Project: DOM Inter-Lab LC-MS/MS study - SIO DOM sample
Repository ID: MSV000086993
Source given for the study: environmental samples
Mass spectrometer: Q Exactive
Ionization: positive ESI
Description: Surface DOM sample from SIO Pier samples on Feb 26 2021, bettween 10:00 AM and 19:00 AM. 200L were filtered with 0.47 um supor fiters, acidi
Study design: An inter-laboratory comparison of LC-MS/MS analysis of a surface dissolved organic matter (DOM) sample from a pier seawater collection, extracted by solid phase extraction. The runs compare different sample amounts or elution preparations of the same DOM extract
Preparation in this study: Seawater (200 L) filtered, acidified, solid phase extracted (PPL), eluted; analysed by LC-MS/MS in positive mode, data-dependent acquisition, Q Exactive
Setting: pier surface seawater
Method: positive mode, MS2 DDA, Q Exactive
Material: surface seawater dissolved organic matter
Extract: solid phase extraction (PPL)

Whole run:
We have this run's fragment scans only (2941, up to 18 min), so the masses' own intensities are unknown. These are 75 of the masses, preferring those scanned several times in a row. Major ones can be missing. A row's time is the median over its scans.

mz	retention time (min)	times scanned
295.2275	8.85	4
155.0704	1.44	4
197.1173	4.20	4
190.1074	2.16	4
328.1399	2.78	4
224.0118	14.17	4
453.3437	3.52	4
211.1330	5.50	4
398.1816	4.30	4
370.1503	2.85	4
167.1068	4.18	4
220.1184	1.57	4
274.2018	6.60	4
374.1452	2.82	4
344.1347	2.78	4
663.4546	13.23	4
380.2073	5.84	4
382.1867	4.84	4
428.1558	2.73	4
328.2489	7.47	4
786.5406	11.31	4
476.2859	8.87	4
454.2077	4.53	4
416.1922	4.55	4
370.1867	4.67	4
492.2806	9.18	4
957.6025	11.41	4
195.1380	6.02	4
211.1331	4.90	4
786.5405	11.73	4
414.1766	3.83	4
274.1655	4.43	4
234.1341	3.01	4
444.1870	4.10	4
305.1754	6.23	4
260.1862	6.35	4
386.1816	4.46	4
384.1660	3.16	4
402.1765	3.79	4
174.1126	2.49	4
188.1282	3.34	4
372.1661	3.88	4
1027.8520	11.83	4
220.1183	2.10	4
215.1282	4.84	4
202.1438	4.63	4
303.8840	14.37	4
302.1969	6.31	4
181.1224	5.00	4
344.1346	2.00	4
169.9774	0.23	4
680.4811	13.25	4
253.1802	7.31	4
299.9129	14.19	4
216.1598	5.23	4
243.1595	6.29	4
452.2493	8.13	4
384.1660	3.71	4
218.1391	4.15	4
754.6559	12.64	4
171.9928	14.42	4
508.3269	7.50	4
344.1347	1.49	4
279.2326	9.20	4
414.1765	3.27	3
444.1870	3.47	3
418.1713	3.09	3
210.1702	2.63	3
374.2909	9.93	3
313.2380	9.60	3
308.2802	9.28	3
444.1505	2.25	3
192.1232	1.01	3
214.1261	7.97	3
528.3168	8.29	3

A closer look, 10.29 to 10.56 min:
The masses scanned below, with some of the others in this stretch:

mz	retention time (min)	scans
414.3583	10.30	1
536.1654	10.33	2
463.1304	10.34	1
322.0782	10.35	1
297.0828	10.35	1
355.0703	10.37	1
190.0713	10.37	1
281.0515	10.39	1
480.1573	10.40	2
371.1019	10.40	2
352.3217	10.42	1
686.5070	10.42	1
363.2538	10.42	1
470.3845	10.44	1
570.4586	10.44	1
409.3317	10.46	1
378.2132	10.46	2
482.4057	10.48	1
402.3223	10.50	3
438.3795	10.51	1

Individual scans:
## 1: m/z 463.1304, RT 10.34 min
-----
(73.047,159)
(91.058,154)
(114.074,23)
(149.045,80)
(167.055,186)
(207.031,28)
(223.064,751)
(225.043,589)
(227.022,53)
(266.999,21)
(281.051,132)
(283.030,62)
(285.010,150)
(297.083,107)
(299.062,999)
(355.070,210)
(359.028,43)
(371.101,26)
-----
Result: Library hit: CC1CN(c2ccc(OC(F)(F)F)cc2)CC(C)N1S(=O)(=O)c1cccc2c1CC(C(=O)O)C2; C23H25F3N2O5S; [M+H-2H2O]+.

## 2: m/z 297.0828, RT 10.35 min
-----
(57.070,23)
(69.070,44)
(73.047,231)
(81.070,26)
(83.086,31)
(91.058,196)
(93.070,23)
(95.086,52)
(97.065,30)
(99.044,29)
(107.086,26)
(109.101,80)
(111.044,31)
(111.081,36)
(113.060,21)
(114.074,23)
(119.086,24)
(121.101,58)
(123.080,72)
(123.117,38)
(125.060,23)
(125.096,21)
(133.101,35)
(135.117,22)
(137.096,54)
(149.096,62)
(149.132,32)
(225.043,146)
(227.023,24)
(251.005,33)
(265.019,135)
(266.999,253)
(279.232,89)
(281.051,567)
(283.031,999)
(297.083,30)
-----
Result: Likely iron adduct ion: FeC10H25O4S+. Estimated probability 0.68.

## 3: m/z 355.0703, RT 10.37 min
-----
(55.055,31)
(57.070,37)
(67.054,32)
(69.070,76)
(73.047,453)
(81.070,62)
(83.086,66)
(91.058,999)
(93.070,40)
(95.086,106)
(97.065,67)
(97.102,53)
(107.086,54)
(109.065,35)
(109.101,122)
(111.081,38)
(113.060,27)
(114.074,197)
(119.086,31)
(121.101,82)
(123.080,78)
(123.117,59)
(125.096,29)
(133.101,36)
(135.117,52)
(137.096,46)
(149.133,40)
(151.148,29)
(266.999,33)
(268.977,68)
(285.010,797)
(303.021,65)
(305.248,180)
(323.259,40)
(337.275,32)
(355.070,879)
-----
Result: Likely siloxane background ion. Estimated probability 0.95.

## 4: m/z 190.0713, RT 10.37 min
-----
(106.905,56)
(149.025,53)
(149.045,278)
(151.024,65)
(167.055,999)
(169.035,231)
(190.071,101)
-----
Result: Likely siloxane background ion. Estimated probability 0.95.

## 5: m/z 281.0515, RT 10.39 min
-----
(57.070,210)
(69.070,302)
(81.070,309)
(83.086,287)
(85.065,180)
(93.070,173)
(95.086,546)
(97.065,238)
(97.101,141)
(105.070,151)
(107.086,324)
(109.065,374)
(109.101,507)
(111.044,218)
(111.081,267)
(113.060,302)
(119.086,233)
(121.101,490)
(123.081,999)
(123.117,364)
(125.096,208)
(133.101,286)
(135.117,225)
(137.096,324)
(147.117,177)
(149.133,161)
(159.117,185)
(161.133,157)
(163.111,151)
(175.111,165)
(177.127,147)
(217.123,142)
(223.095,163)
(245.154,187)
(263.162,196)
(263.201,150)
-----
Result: The ion is C9H13O10+. Possibly formed in the source. Estimated probability 0.94.

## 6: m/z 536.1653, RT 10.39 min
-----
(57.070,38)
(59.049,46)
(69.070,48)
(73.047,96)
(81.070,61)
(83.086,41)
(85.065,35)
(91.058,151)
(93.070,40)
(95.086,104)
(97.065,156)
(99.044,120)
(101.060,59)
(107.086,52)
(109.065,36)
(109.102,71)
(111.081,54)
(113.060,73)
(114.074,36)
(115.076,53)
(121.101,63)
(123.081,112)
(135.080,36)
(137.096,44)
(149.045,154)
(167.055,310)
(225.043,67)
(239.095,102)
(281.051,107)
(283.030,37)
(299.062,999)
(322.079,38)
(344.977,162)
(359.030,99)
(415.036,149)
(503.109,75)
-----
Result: By mass alone: 149.045 C5H9O5+, 113.060 C6H9O2+, 99.044 C5H7O2+, 97.065 C6H9O+, 95.086 C7H11+. Formula: undetermined. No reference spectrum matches.

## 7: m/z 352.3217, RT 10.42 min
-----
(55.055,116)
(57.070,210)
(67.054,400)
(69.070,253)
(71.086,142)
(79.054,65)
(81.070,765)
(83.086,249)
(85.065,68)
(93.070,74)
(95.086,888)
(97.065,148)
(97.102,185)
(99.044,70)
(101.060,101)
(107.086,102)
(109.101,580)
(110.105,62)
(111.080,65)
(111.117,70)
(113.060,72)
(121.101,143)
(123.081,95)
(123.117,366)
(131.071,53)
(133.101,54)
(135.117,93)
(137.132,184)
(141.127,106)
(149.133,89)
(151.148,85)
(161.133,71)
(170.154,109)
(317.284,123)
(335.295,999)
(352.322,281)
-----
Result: The ion is C22H42NO2+. Estimated probability 1.00.

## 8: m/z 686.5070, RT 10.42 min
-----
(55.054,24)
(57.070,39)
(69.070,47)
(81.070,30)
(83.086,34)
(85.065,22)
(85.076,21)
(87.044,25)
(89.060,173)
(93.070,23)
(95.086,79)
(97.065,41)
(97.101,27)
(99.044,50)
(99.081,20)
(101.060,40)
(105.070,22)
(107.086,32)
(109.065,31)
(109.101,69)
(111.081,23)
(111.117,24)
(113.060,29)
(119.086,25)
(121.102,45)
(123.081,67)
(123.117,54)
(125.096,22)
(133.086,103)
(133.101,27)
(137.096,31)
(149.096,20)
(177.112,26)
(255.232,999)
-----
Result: Fragments: 255.232 C16H31O2+, 133.086 C6H13O3+, 95.086 C7H11+, 89.060 C4H9O2+. C34H72NO12+; most likely C34H68O12 as [M+NH4]+. No structure assigned. Estimated probability 0.97. Likely class: Fatty Acyls.
Ranked candidates for C34H68O12 [M+NH4]+: CCCCCCCCCCCCCC(=O)OCCOCCOCCOCCOCCOCCOCCOCCOCCOCCO: 0.45; other: 0.55

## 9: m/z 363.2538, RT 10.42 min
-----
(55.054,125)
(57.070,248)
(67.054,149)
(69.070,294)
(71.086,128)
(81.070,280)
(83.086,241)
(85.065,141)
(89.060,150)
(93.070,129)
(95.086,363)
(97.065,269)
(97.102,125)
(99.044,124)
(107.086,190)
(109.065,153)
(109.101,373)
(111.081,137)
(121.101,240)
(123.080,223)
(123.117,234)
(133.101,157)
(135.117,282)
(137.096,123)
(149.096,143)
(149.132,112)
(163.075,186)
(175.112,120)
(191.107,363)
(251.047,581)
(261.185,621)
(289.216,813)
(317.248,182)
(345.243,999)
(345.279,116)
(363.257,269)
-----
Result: Assigned product ions: 345.243 C22H33O3+, 289.216 C19H29O2+, 261.185 C17H25O2+. The ion is C22H35O4+. Estimated probability 0.99.

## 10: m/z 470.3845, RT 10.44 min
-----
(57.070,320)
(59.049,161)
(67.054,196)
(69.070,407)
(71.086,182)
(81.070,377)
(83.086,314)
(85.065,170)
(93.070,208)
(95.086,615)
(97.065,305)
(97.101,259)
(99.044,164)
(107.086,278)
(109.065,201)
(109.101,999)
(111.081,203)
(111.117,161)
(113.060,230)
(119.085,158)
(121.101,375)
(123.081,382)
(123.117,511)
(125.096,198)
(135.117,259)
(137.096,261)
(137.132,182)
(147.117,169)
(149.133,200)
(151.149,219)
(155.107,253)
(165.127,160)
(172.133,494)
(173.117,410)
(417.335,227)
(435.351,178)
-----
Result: Assigned ions: 173.117 C9H17O3+, 172.133 C9H18NO2+, 123.117 C9H15+, 109.101 C8H13+, 95.086 C7H11+, 69.070 C5H9+. Ion formula probably C27H52NO5+. Estimated probability 0.83.

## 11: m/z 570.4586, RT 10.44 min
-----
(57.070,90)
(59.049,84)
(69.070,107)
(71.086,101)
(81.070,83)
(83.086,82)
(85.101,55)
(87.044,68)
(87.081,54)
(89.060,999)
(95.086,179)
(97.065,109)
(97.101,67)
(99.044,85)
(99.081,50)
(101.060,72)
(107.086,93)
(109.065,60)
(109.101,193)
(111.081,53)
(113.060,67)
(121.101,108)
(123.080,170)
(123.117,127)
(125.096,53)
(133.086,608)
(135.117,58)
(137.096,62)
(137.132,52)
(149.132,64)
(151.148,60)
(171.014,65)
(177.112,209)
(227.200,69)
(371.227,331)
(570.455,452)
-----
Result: Ion formula probably C29H64NO9+. Estimated probability 0.58.

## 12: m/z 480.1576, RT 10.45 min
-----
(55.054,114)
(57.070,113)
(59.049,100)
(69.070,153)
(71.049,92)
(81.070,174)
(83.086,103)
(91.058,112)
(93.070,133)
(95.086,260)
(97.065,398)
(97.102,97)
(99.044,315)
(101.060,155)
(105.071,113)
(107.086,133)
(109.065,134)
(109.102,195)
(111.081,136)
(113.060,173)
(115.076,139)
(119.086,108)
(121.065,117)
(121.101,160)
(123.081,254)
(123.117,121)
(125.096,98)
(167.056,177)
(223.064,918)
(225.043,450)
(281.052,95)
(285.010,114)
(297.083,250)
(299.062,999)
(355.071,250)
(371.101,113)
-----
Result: By mass alone: 109.102 C8H13+, 99.044 C5H7O2+, 97.065 C6H9O+, 95.086 C7H11+, 81.070 C6H9+. Formula: undetermined. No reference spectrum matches.

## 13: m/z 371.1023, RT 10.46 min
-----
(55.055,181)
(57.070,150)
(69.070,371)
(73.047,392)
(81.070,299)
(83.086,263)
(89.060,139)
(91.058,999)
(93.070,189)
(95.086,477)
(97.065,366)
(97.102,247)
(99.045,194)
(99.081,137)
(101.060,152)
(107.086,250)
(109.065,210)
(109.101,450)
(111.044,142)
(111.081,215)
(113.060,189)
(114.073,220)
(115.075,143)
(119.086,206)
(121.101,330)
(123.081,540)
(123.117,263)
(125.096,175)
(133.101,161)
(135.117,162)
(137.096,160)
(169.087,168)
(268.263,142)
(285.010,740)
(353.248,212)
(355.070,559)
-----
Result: By mass alone: 109.101 C8H13+, 97.065 C6H9O+, 95.086 C7H11+, 81.070 C6H9+, 69.070 C5H9+. Formula: undetermined. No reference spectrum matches.

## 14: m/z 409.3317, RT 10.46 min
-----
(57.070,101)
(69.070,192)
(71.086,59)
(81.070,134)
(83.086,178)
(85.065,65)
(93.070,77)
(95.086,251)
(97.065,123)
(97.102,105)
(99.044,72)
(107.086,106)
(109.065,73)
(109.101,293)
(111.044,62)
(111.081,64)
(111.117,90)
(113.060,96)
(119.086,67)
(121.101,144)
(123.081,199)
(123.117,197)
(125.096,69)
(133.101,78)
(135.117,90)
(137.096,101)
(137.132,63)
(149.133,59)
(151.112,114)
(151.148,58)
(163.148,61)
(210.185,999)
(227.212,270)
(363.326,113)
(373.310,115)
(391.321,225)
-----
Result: Precursor loses H2O to 391.321, 2 H2O to 373.310, CH2O2 to 363.326. Assigned ions: 391.321 C25H43O3+, 123.117 C9H15+, 109.101 C8H13+, 95.086 C7H11+. Ion formula probably C25H45O4+. Estimated probability 0.82.

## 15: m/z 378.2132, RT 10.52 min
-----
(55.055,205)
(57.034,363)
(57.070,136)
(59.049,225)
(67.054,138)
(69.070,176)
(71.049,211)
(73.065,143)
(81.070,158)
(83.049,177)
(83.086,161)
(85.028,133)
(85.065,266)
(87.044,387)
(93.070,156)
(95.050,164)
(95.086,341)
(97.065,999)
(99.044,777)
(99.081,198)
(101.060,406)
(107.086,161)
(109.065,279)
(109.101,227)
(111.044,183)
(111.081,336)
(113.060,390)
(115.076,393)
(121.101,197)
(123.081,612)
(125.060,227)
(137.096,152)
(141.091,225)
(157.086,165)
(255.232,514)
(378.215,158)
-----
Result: Fragments: 115.076 C6H11O2+, 101.060 C5H9O2+, 99.044 C5H7O2+, 97.065 C6H9O+. C17H32NO8+; most likely C17H28O8 as [M+NH4]+. No structure assigned. Estimated probability 0.85.
Ranked candidates for C17H28O8 [M+NH4]+: C(OCC(COCC1CO1)(COCC1CO1)COCC1CO1)C1CO1: 0.18; other: 0.82

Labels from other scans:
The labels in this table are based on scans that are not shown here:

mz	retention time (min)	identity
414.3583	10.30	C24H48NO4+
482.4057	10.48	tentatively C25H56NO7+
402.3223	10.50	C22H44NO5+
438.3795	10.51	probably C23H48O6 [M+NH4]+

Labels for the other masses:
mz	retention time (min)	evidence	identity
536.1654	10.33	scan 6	unknown
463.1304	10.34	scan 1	putatively CC1CN(c2ccc(OC(F)(F)F)cc2)CC(C)N1S(=O)(=O)c1cccc2c1CC(C(=O)O)C2, C23H25F3N2O5S [M+H-2H2O]+
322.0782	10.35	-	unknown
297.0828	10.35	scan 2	probably an iron adduct ion
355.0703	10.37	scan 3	probably a siloxane background ion
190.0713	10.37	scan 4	probably a siloxane background ion
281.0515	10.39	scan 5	probably C9H13O10+
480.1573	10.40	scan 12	unknown
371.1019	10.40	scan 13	unknown
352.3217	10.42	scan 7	C22H42NO2+
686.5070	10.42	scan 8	probably C34H68O12 [M+NH4]+
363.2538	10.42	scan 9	C22H35O4+
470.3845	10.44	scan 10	tentatively C27H52NO5+
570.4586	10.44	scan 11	tentatively C29H64NO9+
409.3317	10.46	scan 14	tentatively C25H45O4+
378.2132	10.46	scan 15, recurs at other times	probably C17H28O8 [M+NH4]+ (perhaps background, or a peak's tail)